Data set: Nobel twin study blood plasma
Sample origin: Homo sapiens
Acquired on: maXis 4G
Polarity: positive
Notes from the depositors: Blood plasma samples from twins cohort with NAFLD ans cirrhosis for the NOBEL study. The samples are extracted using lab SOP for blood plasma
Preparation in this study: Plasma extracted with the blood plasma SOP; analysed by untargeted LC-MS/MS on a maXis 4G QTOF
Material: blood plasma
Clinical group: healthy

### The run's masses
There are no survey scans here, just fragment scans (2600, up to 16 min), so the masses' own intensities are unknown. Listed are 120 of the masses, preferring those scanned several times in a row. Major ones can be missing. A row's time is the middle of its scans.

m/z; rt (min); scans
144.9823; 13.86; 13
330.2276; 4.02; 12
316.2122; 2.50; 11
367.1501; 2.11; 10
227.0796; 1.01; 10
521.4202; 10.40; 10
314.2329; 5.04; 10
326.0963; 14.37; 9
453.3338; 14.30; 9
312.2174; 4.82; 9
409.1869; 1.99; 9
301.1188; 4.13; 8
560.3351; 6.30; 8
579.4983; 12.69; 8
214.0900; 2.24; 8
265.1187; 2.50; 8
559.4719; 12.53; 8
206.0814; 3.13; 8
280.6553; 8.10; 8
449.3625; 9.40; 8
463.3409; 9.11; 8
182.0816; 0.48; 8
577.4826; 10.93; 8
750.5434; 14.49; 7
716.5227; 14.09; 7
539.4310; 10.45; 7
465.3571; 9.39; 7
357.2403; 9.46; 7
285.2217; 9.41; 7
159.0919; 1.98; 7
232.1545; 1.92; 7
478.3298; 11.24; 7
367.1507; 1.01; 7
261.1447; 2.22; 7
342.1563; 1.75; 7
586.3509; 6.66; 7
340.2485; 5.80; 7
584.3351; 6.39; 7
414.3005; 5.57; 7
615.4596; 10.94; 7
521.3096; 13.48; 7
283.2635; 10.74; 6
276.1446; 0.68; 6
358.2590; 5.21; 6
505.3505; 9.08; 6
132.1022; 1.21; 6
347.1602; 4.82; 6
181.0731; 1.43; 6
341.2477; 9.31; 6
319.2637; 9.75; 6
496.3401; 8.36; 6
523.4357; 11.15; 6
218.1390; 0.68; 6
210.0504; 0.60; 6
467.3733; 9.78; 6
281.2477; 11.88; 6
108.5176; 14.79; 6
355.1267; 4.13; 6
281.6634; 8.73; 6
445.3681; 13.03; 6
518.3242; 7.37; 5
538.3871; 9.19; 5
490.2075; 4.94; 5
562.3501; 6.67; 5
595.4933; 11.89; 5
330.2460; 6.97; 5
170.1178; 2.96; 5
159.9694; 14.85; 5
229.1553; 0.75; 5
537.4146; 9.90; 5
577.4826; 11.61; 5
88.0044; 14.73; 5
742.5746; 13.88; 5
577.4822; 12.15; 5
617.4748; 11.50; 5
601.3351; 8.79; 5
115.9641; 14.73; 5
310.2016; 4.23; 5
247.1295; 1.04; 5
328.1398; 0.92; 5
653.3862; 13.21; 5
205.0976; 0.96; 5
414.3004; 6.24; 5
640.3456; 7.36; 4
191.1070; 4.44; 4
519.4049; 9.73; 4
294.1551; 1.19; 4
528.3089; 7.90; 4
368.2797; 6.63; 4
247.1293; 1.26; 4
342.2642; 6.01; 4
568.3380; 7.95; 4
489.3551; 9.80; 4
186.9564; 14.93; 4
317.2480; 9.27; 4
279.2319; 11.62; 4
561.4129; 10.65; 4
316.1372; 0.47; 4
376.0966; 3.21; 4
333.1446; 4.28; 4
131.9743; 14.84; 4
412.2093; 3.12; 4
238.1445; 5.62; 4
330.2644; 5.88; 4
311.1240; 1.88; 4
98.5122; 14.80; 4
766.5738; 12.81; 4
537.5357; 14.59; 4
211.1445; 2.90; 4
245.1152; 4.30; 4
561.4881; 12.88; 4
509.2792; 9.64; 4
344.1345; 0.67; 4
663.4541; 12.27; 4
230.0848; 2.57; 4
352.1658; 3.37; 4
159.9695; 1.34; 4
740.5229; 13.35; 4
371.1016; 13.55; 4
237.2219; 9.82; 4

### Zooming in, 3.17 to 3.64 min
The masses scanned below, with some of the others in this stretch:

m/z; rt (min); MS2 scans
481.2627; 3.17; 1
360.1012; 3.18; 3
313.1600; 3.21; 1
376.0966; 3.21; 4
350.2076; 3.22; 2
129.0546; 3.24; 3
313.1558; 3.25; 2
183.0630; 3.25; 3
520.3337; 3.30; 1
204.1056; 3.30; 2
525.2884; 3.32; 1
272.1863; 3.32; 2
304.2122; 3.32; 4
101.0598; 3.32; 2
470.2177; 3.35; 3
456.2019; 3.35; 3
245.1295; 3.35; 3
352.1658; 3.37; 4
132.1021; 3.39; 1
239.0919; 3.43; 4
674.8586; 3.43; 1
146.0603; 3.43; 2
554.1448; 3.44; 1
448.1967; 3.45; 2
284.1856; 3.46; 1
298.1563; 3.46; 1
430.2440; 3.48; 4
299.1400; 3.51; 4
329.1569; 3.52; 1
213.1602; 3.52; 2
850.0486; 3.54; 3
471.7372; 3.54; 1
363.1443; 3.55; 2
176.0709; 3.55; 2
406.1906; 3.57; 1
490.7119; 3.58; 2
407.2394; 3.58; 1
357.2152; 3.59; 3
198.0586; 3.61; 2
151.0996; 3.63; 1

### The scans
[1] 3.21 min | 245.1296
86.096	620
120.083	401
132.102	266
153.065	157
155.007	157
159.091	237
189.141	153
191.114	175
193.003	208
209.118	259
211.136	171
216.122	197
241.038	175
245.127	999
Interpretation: Fragments with one fitting formula: 159.091 C10H11N2+.

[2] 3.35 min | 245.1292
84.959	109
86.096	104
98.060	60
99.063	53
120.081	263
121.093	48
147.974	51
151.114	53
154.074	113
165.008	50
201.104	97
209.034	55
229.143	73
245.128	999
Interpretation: Peaks explained: 120.081 C8H10N+, 98.060 C5H8NO+, 86.096 C5H12N+. Best ion formula, uncertain: C14H17N2O2+.

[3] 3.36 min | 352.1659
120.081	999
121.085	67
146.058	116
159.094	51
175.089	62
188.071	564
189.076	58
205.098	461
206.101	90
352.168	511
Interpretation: Characteristic ions: 120.081 phenylalanine immonium. Neutral formula C20H21N3O3 ([M+H]+); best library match H-phe-trp-oh, SMILES NC(Cc1ccccc1)C(=O)NC(Cc1c[nH]c2ccccc12)C(=O)O.

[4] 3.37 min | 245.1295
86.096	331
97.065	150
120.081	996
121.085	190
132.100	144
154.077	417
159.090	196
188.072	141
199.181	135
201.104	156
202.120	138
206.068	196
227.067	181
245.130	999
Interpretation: Best ion formula, uncertain: C14H17N2O2+. This scan alone may not settle the call.

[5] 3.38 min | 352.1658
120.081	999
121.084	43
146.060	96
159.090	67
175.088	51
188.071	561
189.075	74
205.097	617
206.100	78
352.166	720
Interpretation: Diagnostic: 120.081 phenylalanine immonium. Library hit: H-phe-trp-oh; C20H21N3O3; [M+H]+; NC(Cc1ccccc1)C(=O)NC(Cc1c[nH]c2ccccc12)C(=O)O. Isomers are not excluded. Compound class: Organic acids and derivatives / Carboxylic acids and derivatives.

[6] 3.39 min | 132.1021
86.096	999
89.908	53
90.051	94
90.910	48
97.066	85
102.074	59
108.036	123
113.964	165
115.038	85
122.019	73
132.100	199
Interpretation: Losses from the precursor: CH2O2 to 86.096. Tentatively Leucine, CC(C)CC(N)C(=O)O or a related isomer (C6H13NO2, [M+H]+). Confidence 0.56. Likely class: Carboxylic acids and derivatives. This scan alone may not settle the call.

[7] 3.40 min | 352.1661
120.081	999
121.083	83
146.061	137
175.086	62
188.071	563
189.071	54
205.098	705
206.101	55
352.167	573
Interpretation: Fragments: 188.071 C11H10NO2+, 175.086 C10H11N2O+, 146.061 C9H8NO+, 120.081 C8H10N+. H-phe-trp-oh, C20H21N3O3, [M+H]+, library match (level 2). SMILES NC(Cc1ccccc1)C(=O)NC(Cc1c[nH]c2ccccc12)C(=O)O

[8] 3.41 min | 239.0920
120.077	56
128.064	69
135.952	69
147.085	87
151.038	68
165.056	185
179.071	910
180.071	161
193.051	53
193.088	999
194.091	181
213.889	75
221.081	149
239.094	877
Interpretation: Losses from the precursor: H2O to 221.081, CH2O2 to 193.088, C2H4O2 to 179.071.

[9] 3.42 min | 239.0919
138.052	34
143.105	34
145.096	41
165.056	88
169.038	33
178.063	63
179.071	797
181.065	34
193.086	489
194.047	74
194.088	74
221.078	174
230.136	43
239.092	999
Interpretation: Losses from the precursor: CH2O2 to 193.086, C2H4O2 to 179.071. Likely formula C12H14O5 ([M+H]+, ion C12H15O5+). This scan alone may not settle the call. Confidence 0.91.
Possible structures for C12H14O5 [M+H]+ (probability): 3-carboxy-4-methyl-5-propylene-2-furanpropanoic acid, CC=Cc1oc(CCC(=O)O)c(C(=O)O)c1C (0.32); 3,4-dimethyl-5-carboxyethyl-2-furanacrylic acid, Cc1c(C=CC(=O)O)oc(CCC(=O)O)c1C (0.13); CC1=CC(=O)C(CC(=O)O)(CC(=O)O)C(C)=C1 (0.03); CC1=CC=C(C)C(CC(=O)O)(CC(=O)O)C1=O (0.03); other (0.49)

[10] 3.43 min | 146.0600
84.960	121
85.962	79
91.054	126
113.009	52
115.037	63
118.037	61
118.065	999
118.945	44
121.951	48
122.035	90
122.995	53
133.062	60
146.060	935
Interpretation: Losses from the precursor: CO to 118.065. Ion formula C9H8NO+; adduct and structure open. This scan alone may not settle the call. Confidence 0.98.

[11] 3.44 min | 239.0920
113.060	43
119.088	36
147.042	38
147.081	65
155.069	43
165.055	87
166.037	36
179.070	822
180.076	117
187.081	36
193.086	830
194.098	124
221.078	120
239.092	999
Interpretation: Losses from the precursor: CH2O2 to 193.086, C2H4O2 to 179.070. Likely formula C12H14O5 ([M+H]+, ion C12H15O5+). This scan alone may not settle the call. Confidence 0.75.
Possible structures for C12H14O5 [M+H]+ (probability): 3-carboxy-4-methyl-5-propylene-2-furanpropanoic acid, CC=Cc1oc(CCC(=O)O)c(C(=O)O)c1C (0.36); 3,4-dimethyl-5-carboxyethyl-2-furanacrylic acid, Cc1c(C=CC(=O)O)oc(CCC(=O)O)c1C (0.04); other (0.60)

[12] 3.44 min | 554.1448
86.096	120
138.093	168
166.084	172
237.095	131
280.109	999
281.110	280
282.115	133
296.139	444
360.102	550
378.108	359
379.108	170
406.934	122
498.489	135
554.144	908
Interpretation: Fragments with one fitting formula: 86.096 C5H12N+. Candidate ion formulas, none certain: C23H28N3O11S+ 0.30.

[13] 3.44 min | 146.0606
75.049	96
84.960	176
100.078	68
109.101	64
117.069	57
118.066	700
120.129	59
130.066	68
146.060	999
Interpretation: Losses from the precursor: CO to 118.066. Best ion formula, uncertain: C9H8NO+. This scan alone may not settle the call. Confidence 0.77.

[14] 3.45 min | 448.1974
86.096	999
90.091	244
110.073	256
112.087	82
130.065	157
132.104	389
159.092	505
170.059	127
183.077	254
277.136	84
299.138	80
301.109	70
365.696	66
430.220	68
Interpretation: Fragments with one fitting formula: 159.092 C10H11N2+, 130.065 C9H8N+, 86.096 C5H12N+.

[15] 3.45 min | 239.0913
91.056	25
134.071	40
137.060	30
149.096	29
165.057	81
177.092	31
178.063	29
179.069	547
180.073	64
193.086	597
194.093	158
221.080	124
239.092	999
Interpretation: Losses from the precursor: H2O to 221.080, CH2O2 to 193.086, C2H4O2 to 179.069. Ion formula C12H15O5+; adduct and structure open. This scan alone may not settle the call.

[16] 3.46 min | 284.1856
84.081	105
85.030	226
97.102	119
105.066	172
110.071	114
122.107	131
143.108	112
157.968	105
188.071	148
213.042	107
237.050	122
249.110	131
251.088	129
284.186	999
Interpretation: Best ion formula, uncertain: C15H26NO4+. This scan alone may not settle the call.

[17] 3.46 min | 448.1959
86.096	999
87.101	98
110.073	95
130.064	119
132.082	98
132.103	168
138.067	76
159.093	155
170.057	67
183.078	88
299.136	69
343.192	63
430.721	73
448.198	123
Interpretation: Fragments with one fitting formula: 132.103 C6H14NO2+, 86.096 C5H12N+.

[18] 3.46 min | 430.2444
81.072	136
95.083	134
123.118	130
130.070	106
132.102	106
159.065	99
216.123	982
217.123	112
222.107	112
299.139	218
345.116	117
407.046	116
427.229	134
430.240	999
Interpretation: Fragments with one fitting formula: 132.102 C6H14NO2+.

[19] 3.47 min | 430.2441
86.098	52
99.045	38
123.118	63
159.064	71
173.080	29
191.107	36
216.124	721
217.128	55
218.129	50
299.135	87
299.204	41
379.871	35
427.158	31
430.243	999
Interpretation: Likely COC(=O)CCC(=O)OCCN1C(C)(C)CC(OC(=O)CCC(=O)OC)CC1(C)C (C21H35NO8, [M+H]+). This scan alone may not settle the call. Confidence 0.73.
Possible structures for C21H35NO8 [M+H]+ (probability): COC(=O)CCC(=O)OCCN1C(C)(C)CC(OC(=O)CCC(=O)OC)CC1(C)C (0.73); other (0.27)

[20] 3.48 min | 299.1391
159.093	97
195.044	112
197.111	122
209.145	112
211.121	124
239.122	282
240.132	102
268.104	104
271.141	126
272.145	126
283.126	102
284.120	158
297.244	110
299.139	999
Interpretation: Fragments: 195.044 C13H7O2+, 159.093 C10H11N2+. Best ion formula, uncertain: C17H19N2O3+.

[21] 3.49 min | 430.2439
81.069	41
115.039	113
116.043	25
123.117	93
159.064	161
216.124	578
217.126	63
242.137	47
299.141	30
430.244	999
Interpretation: Fragments: 216.124 C10H18NO4+, 123.117 C9H15+, 115.039 C5H7O3+, 81.069 C6H9+. Likely formula C21H35NO8 ([M+H]+, ion C21H36NO8+). Confidence 0.96. Likely class: Carboxylic acids and derivatives.
Possible structures for C21H35NO8 [M+H]+ (probability): COC(=O)CCC(=O)OCCN1C(C)(C)CC(OC(=O)CCC(=O)OC)CC1(C)C (0.53); other (0.47)

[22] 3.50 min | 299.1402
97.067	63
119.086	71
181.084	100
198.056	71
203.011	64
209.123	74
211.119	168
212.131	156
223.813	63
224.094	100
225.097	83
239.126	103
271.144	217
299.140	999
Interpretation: Losses from the precursor: CO to 271.144. Best ion formula, uncertain: C17H19N2O3+. This scan alone may not settle the call.

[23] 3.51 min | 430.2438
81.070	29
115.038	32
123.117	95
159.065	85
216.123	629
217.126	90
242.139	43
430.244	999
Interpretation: Fragment formulas: 242.139 C12H20NO4+, 216.123 C10H18NO4+, 159.065 C7H11O4+, 123.117 C9H15+, 115.038 C5H7O3+, 81.070 C6H9+. Likely formula C21H35NO8 ([M+H]+, ion C21H36NO8+). Confidence 0.98. Likely class: Carboxylic acids and derivatives.
Possible structures for C21H35NO8 [M+H]+ (probability): COC(=O)CCC(=O)OCCN1C(C)(C)CC(OC(=O)CCC(=O)OC)CC1(C)C (0.55); other (0.45)

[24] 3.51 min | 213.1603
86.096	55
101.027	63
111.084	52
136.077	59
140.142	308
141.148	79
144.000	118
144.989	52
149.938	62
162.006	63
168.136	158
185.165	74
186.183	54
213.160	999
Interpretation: Losses from the precursor: CO to 185.165. Assigned ions: 185.165 C10H21N2O+, 86.096 C5H12N+. Best ion formula, uncertain: C11H21N2O2+.

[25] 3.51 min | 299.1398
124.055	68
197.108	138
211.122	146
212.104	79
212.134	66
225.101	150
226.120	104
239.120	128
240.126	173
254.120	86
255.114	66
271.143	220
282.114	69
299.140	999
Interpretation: Losses from the precursor: NH3 to 282.114, C2H4O2 to 239.120. Fragment formulas: 211.122 C14H15N2+, 197.108 C13H13N2+. Best ion formula, uncertain: C17H19N2O3+.

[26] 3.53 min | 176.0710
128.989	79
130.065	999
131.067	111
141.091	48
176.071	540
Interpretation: Losses from the precursor: CH2O2 to 130.065. Likely Indole-3-acetic acid, O=C(O)Cc1c[nH]c2ccccc12 (C10H9NO2, [M+H]+). This scan alone may not settle the call. Confidence 0.76.
Possible structures for C10H9NO2 [M+H]+ (probability): Indole-3-acetic acid, O=C(O)Cc1c[nH]c2ccccc12 (0.76); other (0.24)

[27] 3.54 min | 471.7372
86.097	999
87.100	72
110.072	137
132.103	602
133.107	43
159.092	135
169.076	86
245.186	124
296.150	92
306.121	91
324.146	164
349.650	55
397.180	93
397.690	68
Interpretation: Fragments with one fitting formula: 159.092 C10H11N2+, 86.097 C5H12N+.

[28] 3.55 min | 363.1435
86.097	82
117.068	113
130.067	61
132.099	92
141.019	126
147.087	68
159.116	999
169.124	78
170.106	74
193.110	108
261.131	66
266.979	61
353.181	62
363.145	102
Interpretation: Assigned ions: 159.116 C12H15+, 141.019 C6H5O4+. Best ion formula, uncertain: C19H23O7+. Confidence 0.55.

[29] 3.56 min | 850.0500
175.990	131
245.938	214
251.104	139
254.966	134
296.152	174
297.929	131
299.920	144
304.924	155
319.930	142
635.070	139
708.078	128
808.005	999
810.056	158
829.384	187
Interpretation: Losses from the precursor: C3H6 to 808.005.

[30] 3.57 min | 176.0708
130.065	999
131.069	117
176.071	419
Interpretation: Losses from the precursor: CH2O2 to 130.065. Likely Indole-3-acetic acid, O=C(O)Cc1c[nH]c2ccccc12 (C10H9NO2, [M+H]+). This scan alone may not settle the call. Confidence 0.77.
Possible structures for C10H9NO2 [M+H]+ (probability): Indole-3-acetic acid, O=C(O)Cc1c[nH]c2ccccc12 (0.77); other (0.23)

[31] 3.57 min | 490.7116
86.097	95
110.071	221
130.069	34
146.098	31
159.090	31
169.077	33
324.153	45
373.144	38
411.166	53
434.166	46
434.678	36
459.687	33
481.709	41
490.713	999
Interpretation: Fragments with one fitting formula: 110.071 C5H8N3+, 86.097 C5H12N+.

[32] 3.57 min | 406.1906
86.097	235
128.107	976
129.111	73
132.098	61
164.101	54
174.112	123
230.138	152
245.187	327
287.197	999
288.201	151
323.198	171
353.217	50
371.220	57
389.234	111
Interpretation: Fragments with one fitting formula: 128.107 C7H14NO+, 86.097 C5H12N+.

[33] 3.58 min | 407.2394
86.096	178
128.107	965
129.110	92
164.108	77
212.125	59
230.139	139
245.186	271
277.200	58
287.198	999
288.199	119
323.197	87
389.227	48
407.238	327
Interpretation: Losses from the precursor: C6H10O5 to 245.186. Fragments with one fitting formula: 164.108 C10H14NO+, 128.107 C7H14NO+, 86.096 C5H12N+.

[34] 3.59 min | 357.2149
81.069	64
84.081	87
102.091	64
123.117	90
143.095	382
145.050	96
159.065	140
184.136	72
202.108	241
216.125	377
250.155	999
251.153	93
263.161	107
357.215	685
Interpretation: Fragments with one fitting formula: 145.050 C6H9O4+, 123.117 C9H15+, 102.091 C5H12NO+, 84.081 C5H10N+.

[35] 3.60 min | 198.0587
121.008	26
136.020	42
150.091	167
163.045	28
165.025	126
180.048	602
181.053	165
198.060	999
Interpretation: Losses from the precursor: H2O to 180.048. Candidate ion formulas, none certain: C9H12NO2S+ 0.86. If right, neutral C9H11NO2S, [M+H]+.

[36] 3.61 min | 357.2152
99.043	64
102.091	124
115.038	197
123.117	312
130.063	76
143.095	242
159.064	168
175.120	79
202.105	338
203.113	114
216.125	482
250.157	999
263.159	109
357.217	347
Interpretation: Fragments with one fitting formula: 123.117 C9H15+.

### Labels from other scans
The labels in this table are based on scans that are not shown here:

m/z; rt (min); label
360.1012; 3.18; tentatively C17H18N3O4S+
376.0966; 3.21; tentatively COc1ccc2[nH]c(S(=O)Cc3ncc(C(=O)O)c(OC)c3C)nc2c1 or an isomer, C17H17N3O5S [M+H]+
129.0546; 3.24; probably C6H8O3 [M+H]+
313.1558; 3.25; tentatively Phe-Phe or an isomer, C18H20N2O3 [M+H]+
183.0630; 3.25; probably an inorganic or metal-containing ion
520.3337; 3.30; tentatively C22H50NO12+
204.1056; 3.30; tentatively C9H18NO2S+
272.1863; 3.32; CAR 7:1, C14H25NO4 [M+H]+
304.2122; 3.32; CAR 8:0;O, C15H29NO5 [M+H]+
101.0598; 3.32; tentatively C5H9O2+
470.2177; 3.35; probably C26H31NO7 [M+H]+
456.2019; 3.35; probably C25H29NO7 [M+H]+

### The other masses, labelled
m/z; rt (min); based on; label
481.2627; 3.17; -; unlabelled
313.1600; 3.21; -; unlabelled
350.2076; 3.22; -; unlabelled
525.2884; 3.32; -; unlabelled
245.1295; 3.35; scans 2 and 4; tentatively C14H17N2O2+
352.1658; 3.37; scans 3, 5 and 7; putatively H-phe-trp-oh, C20H21N3O3 [M+H]+
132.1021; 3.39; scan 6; tentatively Leucine or an isomer, C6H13NO2 [M+H]+
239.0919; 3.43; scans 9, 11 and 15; probably C12H14O5 [M+H]+
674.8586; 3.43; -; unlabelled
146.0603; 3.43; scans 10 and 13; probably C9H8NO+
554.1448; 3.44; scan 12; unlabelled
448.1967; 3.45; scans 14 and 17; unlabelled
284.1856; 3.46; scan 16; tentatively C15H26NO4+
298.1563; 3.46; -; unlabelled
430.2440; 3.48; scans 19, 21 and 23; likely COC(=O)CCC(=O)OCCN1C(C)(C)CC(OC(=O)CCC(=O)OC)CC1(C)C, C21H35NO8 [M+H]+, usually a lab contaminant
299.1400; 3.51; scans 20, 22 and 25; tentatively C17H19N2O3+
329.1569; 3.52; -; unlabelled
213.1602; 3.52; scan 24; tentatively C11H21N2O2+
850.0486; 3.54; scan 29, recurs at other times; unlabelled (perhaps background, or a peak's tail)
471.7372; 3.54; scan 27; unlabelled
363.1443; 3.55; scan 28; tentatively C19H23O7+
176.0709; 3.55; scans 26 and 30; likely Indole-3-acetic acid, C10H9NO2 [M+H]+
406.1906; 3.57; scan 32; unlabelled
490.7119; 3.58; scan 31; unlabelled
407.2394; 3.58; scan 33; unlabelled
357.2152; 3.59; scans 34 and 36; unlabelled
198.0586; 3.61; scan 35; unlabelled
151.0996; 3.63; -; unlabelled